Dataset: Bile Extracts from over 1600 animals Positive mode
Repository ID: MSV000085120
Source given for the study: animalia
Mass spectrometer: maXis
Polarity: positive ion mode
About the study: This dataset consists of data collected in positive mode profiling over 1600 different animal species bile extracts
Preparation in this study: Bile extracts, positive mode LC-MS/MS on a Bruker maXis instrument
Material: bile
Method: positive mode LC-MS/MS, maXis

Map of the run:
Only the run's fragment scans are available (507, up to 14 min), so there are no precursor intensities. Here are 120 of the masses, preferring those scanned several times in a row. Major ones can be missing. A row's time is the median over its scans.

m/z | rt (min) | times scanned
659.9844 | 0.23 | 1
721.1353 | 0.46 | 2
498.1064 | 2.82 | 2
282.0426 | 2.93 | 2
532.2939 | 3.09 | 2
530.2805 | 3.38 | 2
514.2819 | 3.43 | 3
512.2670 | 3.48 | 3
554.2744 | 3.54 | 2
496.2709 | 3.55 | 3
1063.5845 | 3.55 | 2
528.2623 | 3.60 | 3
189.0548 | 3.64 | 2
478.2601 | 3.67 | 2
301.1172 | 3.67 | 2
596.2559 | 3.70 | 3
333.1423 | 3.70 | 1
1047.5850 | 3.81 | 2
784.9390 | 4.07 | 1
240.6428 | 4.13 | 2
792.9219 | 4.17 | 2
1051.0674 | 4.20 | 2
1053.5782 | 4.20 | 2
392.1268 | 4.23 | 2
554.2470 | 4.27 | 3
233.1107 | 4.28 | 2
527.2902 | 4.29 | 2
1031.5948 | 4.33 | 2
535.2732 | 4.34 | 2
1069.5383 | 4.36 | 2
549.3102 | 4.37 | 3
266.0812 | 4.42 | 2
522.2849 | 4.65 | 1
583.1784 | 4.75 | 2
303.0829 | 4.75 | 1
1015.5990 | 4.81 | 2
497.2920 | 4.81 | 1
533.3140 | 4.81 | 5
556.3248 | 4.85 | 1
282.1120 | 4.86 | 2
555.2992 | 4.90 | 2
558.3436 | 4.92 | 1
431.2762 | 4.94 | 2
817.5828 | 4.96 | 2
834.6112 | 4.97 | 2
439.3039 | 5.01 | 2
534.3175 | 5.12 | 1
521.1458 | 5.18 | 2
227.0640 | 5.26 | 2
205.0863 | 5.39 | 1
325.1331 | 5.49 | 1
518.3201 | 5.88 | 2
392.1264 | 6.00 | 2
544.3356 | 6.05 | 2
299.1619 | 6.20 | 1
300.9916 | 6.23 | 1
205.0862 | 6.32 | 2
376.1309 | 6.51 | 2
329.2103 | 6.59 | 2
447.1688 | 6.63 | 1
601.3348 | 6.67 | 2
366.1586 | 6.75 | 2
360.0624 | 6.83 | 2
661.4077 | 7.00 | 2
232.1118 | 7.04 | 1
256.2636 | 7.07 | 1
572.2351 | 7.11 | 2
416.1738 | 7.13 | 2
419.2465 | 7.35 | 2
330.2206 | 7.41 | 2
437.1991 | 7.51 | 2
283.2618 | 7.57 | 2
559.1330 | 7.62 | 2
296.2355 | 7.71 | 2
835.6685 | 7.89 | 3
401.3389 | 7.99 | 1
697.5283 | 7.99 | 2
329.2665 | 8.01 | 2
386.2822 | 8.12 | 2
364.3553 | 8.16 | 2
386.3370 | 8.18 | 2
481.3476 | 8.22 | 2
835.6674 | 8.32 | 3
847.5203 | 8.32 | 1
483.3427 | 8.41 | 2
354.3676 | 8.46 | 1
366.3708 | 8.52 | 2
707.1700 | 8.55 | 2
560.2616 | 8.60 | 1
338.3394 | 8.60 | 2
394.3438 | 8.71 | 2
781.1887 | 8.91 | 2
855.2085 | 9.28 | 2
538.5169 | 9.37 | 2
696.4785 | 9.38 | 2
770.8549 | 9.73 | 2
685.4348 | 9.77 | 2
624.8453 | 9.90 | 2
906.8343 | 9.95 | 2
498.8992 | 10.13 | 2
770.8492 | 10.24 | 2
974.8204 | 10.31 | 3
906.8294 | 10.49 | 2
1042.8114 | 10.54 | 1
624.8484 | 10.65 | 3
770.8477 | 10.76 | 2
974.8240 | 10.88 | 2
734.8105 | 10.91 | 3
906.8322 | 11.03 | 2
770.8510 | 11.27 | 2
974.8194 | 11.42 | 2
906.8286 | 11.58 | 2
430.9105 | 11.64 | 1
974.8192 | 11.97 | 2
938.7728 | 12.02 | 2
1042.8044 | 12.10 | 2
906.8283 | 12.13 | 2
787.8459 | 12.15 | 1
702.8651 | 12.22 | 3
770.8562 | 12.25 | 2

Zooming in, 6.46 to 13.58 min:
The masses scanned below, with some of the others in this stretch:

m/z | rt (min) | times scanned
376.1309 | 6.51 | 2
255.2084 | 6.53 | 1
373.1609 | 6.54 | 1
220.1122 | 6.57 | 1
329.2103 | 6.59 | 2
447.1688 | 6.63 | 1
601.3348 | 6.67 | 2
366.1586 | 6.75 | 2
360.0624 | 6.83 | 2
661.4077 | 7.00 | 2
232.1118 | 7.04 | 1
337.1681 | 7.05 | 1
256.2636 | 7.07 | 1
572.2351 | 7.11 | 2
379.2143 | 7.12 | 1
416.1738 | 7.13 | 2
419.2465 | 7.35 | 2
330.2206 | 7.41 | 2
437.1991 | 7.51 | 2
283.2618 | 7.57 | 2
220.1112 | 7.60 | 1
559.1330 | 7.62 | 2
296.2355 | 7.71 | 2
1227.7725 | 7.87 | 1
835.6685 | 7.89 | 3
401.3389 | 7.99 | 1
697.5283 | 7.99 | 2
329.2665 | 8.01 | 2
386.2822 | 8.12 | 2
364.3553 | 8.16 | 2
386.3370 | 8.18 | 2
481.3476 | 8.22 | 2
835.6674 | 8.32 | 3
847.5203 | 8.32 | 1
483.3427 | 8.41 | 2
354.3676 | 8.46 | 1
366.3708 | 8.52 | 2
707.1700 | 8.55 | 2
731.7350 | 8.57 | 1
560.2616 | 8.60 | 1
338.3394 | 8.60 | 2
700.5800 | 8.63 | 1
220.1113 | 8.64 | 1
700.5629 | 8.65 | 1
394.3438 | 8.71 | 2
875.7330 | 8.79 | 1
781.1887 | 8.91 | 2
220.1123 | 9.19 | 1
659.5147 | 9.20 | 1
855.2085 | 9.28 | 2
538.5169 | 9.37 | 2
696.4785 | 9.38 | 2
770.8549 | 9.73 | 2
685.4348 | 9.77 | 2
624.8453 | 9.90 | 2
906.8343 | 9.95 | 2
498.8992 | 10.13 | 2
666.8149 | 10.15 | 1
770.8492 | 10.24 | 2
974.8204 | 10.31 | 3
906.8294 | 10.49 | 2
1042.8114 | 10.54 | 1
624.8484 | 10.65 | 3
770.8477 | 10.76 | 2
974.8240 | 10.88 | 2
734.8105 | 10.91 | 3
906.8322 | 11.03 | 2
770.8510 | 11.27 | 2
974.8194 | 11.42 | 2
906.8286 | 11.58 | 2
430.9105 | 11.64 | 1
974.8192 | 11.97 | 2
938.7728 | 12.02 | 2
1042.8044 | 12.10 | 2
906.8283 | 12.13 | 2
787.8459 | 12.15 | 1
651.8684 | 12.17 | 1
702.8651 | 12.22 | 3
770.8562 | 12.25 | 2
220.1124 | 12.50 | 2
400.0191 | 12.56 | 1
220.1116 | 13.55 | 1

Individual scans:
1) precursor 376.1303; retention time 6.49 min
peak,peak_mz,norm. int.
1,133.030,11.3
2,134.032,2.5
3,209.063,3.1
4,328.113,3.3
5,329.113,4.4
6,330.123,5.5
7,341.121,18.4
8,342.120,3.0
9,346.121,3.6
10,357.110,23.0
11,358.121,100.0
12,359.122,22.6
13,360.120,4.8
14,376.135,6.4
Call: Mass differences fit H2O to 358.121. Ranked ion formulas (unconfirmed): C18H19FN3O5+ 0.65. The first would be C18H18FN3O5 as [M+H]+. Under C18H19FN3O5+: assigned ions: 358.121 C18H17FN3O4+, 330.123 C17H17FN3O3+, 329.113 C17H17N2O5+. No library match.

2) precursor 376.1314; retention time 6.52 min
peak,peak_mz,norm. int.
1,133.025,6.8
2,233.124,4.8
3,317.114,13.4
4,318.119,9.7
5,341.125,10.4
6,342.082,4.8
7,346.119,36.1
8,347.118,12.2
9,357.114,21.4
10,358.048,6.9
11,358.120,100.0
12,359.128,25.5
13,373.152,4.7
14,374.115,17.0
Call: Level 4: C19H19F2N3OS | [M+H]+.
Peaks: 133.025 C4H6FN2S+; 317.114 C17H18FN2OS+ (loss of C2H2FN); 346.119 C18H18F2N3S+ (loss of CH2O); 358.120 C19H18F2N3S+ (loss of H2O)

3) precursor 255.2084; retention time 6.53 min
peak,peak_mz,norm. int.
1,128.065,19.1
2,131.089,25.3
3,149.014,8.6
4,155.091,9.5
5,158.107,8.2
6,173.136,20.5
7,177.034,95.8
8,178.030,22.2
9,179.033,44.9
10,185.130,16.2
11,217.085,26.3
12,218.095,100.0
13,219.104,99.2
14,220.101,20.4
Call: Composition C19H27+; not identified further. This scan alone may not settle the call. Some main peaks are unassigned, so the spectrum may be mixed.

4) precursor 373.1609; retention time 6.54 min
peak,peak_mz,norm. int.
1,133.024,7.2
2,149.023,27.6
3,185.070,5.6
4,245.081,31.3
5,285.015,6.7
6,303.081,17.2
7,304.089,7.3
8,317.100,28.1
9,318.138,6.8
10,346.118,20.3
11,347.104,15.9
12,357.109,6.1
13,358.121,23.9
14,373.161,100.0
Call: Tentative composition C19H26NaO6+.

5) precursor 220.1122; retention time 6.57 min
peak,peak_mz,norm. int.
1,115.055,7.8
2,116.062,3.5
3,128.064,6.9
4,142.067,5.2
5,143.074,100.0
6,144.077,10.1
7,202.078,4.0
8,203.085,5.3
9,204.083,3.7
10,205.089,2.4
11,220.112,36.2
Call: [M+H]+ of C16H13N; a weak lead is N-Phenyl-1-naphthylamine, c1ccc(Nc2cccc3ccccc23)cc1 or something close to it. Class: Naphthalenes.
Peaks: 115.055 C9H7+; 142.067 C10H8N+ (loss of C6H6); 203.085 C16H11+ (loss of NH3); 220.112 precursor
Chance of each structure for C16H13N [M+H]+: N-Phenyl-1-naphthylamine, c1ccc(Nc2cccc3ccccc23)cc1 (0.29); N-Phenyl-2-naphthylamine, c1ccc(Nc2ccc3ccccc3c2)cc1 (0.28); C1=CC(=CNc2ccc3ccccc3c2)C=C1 (0.04); none of these (0.39)

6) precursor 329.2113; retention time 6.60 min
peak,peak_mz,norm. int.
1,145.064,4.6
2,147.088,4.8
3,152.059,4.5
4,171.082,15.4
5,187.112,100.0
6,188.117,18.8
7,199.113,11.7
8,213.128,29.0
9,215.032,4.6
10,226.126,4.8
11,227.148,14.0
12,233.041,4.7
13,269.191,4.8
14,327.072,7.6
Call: Tentative composition C21H29O3+. This scan alone may not settle the call.
Peaks: 145.064 C10H9O+; 171.082 C12H11O+; 187.112 C13H15O+; 199.113 C14H15O+; 213.128 C15H17O+; 269.191 C19H25O+ (loss of C2H4O2)
Chance of each structure for C21H28O3 [M+H]+: methyl 7-oxodehydroabietate, COC(=O)C1(C)CCCC2(C)c3ccc(C(C)C)cc3C(=O)CC12 (0.28); COC(=O)C1(C)CCCC2(C)c3cc(O)c(C(C)C)cc3C=CC12 (0.06); CCC1(C(=O)O)CCCC2(C)c3ccc(C(C)C)cc3C(=O)CC12 (0.03); none of these (0.63)

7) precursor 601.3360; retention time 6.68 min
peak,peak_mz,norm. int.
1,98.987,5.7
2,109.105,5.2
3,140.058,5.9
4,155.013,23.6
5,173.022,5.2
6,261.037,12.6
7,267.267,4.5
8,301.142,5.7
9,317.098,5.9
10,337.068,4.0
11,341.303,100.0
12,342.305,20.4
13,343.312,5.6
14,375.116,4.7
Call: Probably LPI 18:0, C27H53O12P, as [M+H]+.
Peaks: 267.267 C18H35O+; 341.303 C21H41O3+

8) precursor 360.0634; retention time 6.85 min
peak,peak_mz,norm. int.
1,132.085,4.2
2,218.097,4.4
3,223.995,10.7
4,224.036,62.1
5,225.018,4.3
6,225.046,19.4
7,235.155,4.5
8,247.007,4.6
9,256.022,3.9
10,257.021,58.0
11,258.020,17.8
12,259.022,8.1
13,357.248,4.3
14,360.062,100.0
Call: Tentative composition C20H14N3S2+.
Peaks: 218.097 C16H12N+; 257.021 C13H9N2S2+; 360.062 precursor

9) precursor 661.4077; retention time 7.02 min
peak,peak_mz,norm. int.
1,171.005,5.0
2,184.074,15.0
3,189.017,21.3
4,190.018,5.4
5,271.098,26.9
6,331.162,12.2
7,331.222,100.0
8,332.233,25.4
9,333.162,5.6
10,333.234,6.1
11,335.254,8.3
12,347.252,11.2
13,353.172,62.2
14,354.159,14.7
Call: Ranked ion formulas (unconfirmed): C34H62O10P+ 0.10. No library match.

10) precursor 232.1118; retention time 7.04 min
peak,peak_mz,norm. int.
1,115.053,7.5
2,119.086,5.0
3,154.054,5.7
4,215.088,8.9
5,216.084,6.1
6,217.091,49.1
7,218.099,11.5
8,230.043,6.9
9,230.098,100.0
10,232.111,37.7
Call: Composition C17H14N+; not identified further.

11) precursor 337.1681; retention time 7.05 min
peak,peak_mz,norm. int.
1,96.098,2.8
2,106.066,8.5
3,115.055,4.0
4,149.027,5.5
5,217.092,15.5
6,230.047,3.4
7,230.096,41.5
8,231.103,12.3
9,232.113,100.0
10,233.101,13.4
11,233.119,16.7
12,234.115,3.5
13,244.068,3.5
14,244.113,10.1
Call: Low-mass fragments fit 106.066 C7H8N+. Ranked ion formulas (unconfirmed): C16H25N4O2S+ 0.09. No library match.

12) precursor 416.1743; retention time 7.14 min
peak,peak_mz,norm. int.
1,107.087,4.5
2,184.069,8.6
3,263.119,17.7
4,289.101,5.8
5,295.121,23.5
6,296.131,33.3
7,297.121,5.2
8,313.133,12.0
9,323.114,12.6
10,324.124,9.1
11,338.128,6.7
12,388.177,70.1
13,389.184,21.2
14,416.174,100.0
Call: Low-mass fragments fit 107.087 C8H11+. No formula scored well. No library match.

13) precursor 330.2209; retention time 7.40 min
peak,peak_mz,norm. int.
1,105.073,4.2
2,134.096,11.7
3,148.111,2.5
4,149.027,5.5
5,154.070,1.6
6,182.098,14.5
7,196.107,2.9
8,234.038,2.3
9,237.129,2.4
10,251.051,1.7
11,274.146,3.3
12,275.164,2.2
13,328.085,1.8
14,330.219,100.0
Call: Tentative composition C24H28N+.
Peaks: 134.096 C9H12N+; 148.111 C10H14N+; 182.098 C13H12N+; 330.219 precursor
Chance of each structure: N-(4-tert-butylphenyl)-4-(1-phenylethyl)aniline, CC(c1ccccc1)c1ccc(Nc2ccc(C(C)(C)C)cc2)cc1 as [M+H]+ (0.13); N-(4-tert-butylphenyl)-4-(2-phenylethyl)aniline, CC(C)(C)c1ccc(Nc2ccc(CCc3ccccc3)cc2)cc1 as [M+H]+ (0.10); Phenomorphan, Oc1ccc2c(c1)C13CCCCC1C(C2)N(CCc1ccccc1)CC3 as [M+H-H2O]+ (0.05); none of these (0.72)

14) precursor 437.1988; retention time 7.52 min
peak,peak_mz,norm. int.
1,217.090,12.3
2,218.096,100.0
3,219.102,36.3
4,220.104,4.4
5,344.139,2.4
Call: Ranked ion formulas (unconfirmed): C26H30ClN2O2+ 0.31. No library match.

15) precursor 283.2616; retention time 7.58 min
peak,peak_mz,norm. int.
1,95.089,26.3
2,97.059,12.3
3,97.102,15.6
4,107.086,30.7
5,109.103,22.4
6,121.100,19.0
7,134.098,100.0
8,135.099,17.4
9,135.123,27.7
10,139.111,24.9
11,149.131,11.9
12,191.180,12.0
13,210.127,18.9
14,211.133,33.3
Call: Tentative composition C18H35O2+.

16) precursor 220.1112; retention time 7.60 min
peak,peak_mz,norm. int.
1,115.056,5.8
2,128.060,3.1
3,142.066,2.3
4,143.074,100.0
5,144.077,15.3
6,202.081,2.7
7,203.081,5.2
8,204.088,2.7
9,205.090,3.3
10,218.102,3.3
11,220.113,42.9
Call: Ranked ion formulas (unconfirmed): C16H14N+ 0.91. The first would be C16H13N as [M+H]+. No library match.

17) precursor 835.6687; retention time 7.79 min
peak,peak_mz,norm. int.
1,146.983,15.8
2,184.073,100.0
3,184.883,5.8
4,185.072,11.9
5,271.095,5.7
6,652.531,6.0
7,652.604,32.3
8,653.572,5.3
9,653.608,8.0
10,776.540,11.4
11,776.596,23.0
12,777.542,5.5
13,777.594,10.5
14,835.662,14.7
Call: Composition C47H93N2NaO6P+; not identified further.
Peaks: 776.596 C44H84NNaO6P+ (loss of C3H9N); 777.594 C43H83N2NaO6P+ (loss of C4H10); 835.662 precursor

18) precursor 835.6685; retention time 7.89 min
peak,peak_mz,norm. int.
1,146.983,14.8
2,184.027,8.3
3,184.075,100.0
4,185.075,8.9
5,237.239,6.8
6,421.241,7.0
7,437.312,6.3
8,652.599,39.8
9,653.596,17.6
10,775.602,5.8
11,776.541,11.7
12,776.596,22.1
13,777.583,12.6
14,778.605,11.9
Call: Composition C47H93N2NaO6P+; not identified further.
Peaks: 776.596 C44H84NNaO6P+ (loss of C3H9N); 777.583 C43H83N2NaO6P+ (loss of C4H10); 778.605 C44H86NNaO6P+ (loss of C3H7N)

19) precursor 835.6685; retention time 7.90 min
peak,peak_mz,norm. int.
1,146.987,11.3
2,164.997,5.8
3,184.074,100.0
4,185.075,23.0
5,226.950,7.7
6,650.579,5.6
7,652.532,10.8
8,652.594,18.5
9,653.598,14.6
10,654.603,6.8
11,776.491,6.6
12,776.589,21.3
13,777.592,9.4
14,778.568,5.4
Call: Composition C47H93N2NaO6P+; not identified further. Class: Sphingolipids.
Peaks: 776.589 C44H84NNaO6P+ (loss of C3H9N)

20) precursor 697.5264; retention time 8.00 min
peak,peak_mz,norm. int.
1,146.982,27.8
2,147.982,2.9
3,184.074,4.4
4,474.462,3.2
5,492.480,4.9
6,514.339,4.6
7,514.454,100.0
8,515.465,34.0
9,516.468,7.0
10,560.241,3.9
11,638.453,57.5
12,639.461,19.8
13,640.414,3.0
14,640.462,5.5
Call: C37H75N2NaO6P+; most likely C37H75N2O6P as [M+Na]+. No structure assigned. Class: Sphingolipids.
Peaks: 638.453 C34H66NNaO6P+ (loss of C3H9N)

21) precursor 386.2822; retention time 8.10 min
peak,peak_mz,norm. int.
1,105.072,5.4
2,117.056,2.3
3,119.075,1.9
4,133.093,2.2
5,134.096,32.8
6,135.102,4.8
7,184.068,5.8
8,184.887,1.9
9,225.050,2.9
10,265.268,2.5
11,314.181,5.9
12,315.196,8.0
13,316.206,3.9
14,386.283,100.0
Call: C28H36N+; most likely C28H35N as [M+H]+. No structure assigned. Class: Benzene and substituted derivatives. This scan alone may not settle the call.
Peaks: 134.096 C9H12N+; 316.206 C23H26N+ (loss of C5H10); 386.283 precursor

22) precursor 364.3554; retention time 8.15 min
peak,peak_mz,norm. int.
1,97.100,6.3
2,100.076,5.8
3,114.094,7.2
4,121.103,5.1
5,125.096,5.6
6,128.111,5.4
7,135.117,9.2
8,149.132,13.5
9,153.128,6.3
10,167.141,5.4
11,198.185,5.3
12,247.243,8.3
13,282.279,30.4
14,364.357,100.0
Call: A weak lead: FA 18:1 amide of cyclohexylamine, C24H45NO, [M+H]+.
Peaks: 97.100 C7H13+; 100.076 C5H10NO+; 121.103 C9H13+; 125.096 C8H13O+; 135.117 C10H15+; 149.132 C11H17+; 153.128 C10H17O+; 198.185 C12H24NO+; 247.243 C18H31+; 282.279 C18H36NO+ (loss of C6H10); 364.357 precursor

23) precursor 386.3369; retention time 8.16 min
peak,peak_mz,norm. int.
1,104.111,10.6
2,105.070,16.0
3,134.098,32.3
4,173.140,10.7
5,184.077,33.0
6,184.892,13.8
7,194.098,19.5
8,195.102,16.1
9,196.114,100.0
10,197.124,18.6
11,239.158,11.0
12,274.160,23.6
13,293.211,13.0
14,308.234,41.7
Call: Comes out with scan 22, and the two masses fit one molecule, C24H45NO, as [M+H]+ there and [M+Na]+ here. Without that clue: Low-mass fragments fit 105.070 C8H9+. Ranked ion formulas (unconfirmed): C21H44N3O3+ 0.12. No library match.

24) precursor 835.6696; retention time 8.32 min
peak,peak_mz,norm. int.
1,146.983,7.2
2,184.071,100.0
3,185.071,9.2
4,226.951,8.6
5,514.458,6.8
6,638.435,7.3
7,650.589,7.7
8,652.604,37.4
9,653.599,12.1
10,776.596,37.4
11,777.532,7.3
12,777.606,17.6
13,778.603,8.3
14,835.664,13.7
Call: Composition C47H93N2NaO6P+; not identified further.
Peaks: 776.596 C44H84NNaO6P+ (loss of C3H9N); 835.664 precursor

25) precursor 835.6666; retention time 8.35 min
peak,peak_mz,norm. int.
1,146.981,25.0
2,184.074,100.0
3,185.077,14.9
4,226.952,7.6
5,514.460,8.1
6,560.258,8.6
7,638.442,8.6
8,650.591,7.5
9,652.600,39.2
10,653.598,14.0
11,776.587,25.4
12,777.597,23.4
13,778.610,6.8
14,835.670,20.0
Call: Composition C47H93N2NaO6P+; not identified further. Class: Sphingolipids.
Peaks: 776.587 C44H84NNaO6P+ (loss of C3H9N); 777.597 C43H83N2NaO6P+ (loss of C4H10); 778.610 C44H86NNaO6P+ (loss of C3H7N); 835.670 precursor

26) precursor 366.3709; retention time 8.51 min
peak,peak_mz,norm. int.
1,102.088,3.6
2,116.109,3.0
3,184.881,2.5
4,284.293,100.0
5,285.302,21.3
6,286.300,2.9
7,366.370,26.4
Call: Likely N-cyclohexyloctadecanamide, CCCCCCCCCCCCCCCCCC(=O)NC1CCCCC1 or a close isomer (C24H47NO, [M+H]+).
Peaks: 284.293 C18H38NO+ (loss of C6H10)

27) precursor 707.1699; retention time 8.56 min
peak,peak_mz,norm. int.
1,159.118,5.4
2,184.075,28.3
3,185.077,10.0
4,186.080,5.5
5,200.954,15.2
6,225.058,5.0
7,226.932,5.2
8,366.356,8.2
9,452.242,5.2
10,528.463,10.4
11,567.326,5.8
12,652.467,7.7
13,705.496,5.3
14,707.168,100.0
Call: Reads as siloxane background ion. This scan alone may not settle the call.

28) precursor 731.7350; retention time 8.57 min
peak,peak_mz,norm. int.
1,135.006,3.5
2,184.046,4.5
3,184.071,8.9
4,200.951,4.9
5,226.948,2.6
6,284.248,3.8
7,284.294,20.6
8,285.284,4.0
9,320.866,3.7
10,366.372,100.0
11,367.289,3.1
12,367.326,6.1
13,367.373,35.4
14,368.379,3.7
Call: Elutes with scan 26, and together they fit one molecule, C24H47NO, as [M+H]+ there and [2M+H]+ here. The ion is then C48H95N2O2+.
Peaks: 284.294 C18H38NO+; 366.372 C24H48NO+

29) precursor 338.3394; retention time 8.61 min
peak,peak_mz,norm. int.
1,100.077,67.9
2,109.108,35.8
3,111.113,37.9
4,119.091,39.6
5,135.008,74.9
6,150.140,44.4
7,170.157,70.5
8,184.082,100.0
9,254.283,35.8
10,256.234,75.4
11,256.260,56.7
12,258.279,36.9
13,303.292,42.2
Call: Composition C22H44NO+; not identified further. This scan alone may not settle the call.

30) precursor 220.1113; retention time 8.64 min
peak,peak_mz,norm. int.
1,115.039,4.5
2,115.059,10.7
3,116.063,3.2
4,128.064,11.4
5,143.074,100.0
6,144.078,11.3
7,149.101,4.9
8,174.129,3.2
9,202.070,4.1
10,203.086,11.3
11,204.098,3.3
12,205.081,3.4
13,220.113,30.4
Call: Mass differences fit NH3 to 203.086. Ranked ion formulas (unconfirmed): C16H14N+ 0.95. The first would be C16H13N as [M+H]+. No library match.

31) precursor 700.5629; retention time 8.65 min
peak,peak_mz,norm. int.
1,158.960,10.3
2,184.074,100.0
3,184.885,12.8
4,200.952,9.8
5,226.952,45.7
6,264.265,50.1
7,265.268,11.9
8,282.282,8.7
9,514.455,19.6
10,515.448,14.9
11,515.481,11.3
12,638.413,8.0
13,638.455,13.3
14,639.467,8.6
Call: A weak lead: PC O-32:1, C40H80NO7P, [M+H-H2O]+.
Peaks: 282.282 C18H36NO+; 515.481 C35H63O2+

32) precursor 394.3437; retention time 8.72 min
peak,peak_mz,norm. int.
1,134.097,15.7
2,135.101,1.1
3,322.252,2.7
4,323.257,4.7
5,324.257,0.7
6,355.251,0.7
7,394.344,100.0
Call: [M+H]+ of C28H43N, probably DODPA, CC(C)(C)CC(C)(C)c1ccc(Nc2ccc(C(C)(C)CC(C)(C)C)cc2)cc1. Class: Benzene and substituted derivatives.
Peaks: 134.097 C9H12N+; 322.252 C23H32N+ (*C(C)(C)c1ccc(Nc2ccc(C(C)(C)CC(C)(C)C)cc2)cc1); 394.344 precursor
Chance of each structure for C28H43N [M+H]+: DODPA, CC(C)(C)CC(C)(C)c1ccc(Nc2ccc(C(C)(C)CC(C)(C)C)cc2)cc1 (0.71); CCCCCC(C)(C)c1ccc(Nc2ccc(C(C)(C)CCCCC)cc2)cc1 (0.12); CCC(C)(C)C(C)(C)c1ccc(Nc2ccc(C(C)(C)C(C)(C)CC)cc2)cc1 (0.04); none of these (0.13)

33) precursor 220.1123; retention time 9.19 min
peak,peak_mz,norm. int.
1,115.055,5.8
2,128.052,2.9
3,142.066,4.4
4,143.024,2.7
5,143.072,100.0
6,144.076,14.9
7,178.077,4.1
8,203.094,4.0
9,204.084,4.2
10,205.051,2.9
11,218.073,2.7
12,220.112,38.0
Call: [M+H]+ of C16H13N; a weak lead is N-Phenyl-1-naphthylamine, c1ccc(Nc2cccc3ccccc23)cc1 or something close to it.
Peaks: 115.055 C9H7+; 142.066 C10H8N+ (loss of C6H6); 220.112 precursor
Chance of each structure for C16H13N [M+H]+: N-Phenyl-1-naphthylamine, c1ccc(Nc2cccc3ccccc23)cc1 (0.28); N-Phenyl-2-naphthylamine, c1ccc(Nc2ccc3ccccc3c2)cc1 (0.28); C1=CC(=CNc2ccc3ccccc3c2)C=C1 (0.04); none of these (0.40)

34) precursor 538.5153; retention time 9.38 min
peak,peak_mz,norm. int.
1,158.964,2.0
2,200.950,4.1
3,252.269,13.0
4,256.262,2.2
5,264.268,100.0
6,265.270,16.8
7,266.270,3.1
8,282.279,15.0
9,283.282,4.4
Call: Cer 18:1;O2/16:0, C34H67NO3, [M+H]+; ceramide by its class-specific fragments.
Peaks: 252.269 C17H34N+; 264.268 C18H34N+; 282.279 C18H36NO+

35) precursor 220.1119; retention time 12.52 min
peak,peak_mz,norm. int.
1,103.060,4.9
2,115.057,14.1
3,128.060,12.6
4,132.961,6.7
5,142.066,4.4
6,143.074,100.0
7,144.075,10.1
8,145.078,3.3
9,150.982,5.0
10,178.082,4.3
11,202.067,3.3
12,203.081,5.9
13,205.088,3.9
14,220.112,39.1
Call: Ranked ion formulas (unconfirmed): C16H14N+ 0.79. The first would be C16H13N as [M+H]+. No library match.

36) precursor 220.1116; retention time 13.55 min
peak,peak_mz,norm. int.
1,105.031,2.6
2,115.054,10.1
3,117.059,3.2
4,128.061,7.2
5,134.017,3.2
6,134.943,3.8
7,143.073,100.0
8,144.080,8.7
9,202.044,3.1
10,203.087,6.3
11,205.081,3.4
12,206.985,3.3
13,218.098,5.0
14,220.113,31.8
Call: [M+H]+ of C16H13N; a weak lead is N-Phenyl-1-naphthylamine, c1ccc(Nc2cccc3ccccc23)cc1 or something close to it. Class: Naphthalenes.
Peaks: 115.054 C9H7+; 144.080 C10H10N+ (loss of C6H4); 203.087 C16H11+ (loss of NH3); 220.113 precursor
Chance of each structure for C16H13N [M+H]+: N-Phenyl-1-naphthylamine, c1ccc(Nc2cccc3ccccc23)cc1 (0.28); N-Phenyl-2-naphthylamine, c1ccc(Nc2ccc3ccccc3c2)cc1 (0.28); C1=CC(=CNc2ccc3ccccc3c2)C=C1 (0.04); none of these (0.40)

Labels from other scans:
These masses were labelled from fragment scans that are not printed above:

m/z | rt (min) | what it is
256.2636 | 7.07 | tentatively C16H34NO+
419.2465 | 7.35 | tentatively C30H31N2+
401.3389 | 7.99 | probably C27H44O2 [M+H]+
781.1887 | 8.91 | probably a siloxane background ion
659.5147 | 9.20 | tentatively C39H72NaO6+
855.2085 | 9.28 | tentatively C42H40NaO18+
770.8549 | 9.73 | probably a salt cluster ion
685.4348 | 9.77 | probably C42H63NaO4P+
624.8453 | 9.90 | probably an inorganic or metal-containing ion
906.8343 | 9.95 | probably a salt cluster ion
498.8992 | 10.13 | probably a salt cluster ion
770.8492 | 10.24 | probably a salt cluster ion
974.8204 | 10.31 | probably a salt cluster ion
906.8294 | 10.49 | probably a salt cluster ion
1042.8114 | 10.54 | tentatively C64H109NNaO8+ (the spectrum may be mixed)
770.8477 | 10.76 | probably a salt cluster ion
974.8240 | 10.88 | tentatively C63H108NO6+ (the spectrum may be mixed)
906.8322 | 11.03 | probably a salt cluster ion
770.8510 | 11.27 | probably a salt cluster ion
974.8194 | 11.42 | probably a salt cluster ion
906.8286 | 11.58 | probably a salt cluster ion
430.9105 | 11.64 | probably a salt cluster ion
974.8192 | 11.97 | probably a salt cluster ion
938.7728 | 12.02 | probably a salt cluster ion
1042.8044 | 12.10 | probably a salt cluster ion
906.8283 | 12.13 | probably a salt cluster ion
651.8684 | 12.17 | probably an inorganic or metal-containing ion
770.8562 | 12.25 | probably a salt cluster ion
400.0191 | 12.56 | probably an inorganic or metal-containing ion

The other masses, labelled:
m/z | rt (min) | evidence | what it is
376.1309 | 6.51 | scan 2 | probably C19H19F2N3OS [M+H]+
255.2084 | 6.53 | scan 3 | probably C19H27+ (the spectrum may be mixed)
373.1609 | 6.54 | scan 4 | tentatively C19H26NaO6+
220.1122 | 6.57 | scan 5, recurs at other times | tentatively N-Phenyl-1-naphthylamine or an isomer, C16H13N [M+H]+, usually a lab contaminant (perhaps background, or a peak's tail)
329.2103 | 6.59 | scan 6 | tentatively C21H29O3+
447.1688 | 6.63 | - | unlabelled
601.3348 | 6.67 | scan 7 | likely LPI 18:0, C27H53O12P [M+H]+
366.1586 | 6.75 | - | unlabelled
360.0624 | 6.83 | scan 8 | tentatively C20H14N3S2+
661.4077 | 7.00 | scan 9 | unlabelled
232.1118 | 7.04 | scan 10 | probably C17H14N+
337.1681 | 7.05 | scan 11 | unlabelled
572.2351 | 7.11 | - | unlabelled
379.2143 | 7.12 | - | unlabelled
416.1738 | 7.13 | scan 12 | unlabelled
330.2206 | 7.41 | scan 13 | tentatively C24H28N+
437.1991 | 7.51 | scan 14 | unlabelled
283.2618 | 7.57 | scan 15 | tentatively C18H35O2+
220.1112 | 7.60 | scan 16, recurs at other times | unlabelled (perhaps background, or a peak's tail)
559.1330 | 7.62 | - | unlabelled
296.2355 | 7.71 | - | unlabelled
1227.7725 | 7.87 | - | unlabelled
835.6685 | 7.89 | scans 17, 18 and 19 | C47H93N2NaO6P+
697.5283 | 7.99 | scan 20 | probably C37H75N2O6P [M+Na]+
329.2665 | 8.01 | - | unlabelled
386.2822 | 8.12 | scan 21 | probably C28H35N [M+H]+
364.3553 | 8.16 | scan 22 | tentatively FA 18:1 amide of cyclohexylamine, C24H45NO [M+H]+, usually a lab contaminant
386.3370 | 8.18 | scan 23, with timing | probably [M+Na]+ of the molecule that gives 364.3553 (tentatively FA 18:1 amide of cyclohexylamine), usually a lab contaminant
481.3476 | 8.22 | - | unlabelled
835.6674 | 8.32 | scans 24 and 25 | C47H93N2NaO6P+
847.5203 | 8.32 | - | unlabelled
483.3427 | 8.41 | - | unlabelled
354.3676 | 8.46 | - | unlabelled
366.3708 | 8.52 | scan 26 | likely N-cyclohexyloctadecanamide or an isomer, C24H47NO [M+H]+, usually a lab contaminant
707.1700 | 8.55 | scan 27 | probably a siloxane background ion
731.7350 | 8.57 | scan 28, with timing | probably [2M+H]+ of the molecule that gives 366.3708 (likely N-cyclohexyloctadecanamide or an isomer), usually a lab contaminant
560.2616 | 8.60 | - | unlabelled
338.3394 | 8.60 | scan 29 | probably C22H44NO+
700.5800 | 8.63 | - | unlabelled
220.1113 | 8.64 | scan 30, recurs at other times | unlabelled (perhaps background, or a peak's tail)
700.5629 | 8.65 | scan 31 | tentatively PC O-32:1, C40H80NO7P [M+H-H2O]+
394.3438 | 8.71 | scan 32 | likely DODPA, C28H43N [M+H]+, usually a lab contaminant
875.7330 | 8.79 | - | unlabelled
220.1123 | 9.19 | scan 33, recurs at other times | tentatively N-Phenyl-1-naphthylamine or an isomer, C16H13N [M+H]+, usually a lab contaminant (perhaps background, or a peak's tail)
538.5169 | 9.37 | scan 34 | Cer 18:1;O2/16:0, C34H67NO3 [M+H]+
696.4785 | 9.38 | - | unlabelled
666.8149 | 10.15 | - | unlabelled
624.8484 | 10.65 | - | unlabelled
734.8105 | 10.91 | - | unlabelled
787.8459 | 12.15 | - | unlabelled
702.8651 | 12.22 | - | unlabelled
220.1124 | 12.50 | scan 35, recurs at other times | unlabelled (perhaps background, or a peak's tail)
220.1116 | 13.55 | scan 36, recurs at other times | tentatively N-Phenyl-1-naphthylamine or an isomer, C16H13N [M+H]+, usually a lab contaminant (perhaps background, or a peak's tail)

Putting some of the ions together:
- At 8.16 min, 2 masses probably come from one molecule, tentatively FA 18:1 amide of cyclohexylamine (C24H45NO), usually a lab contaminant: 364.3553 [M+H]+ and 386.3370 [M+Na]+.
- At 8.52 min, 2 masses probably come from one molecule, likely N-cyclohexyloctadecanamide or an isomer (C24H47NO), usually a lab contaminant: 366.3708 [M+H]+ and 731.7350 [2M+H]+.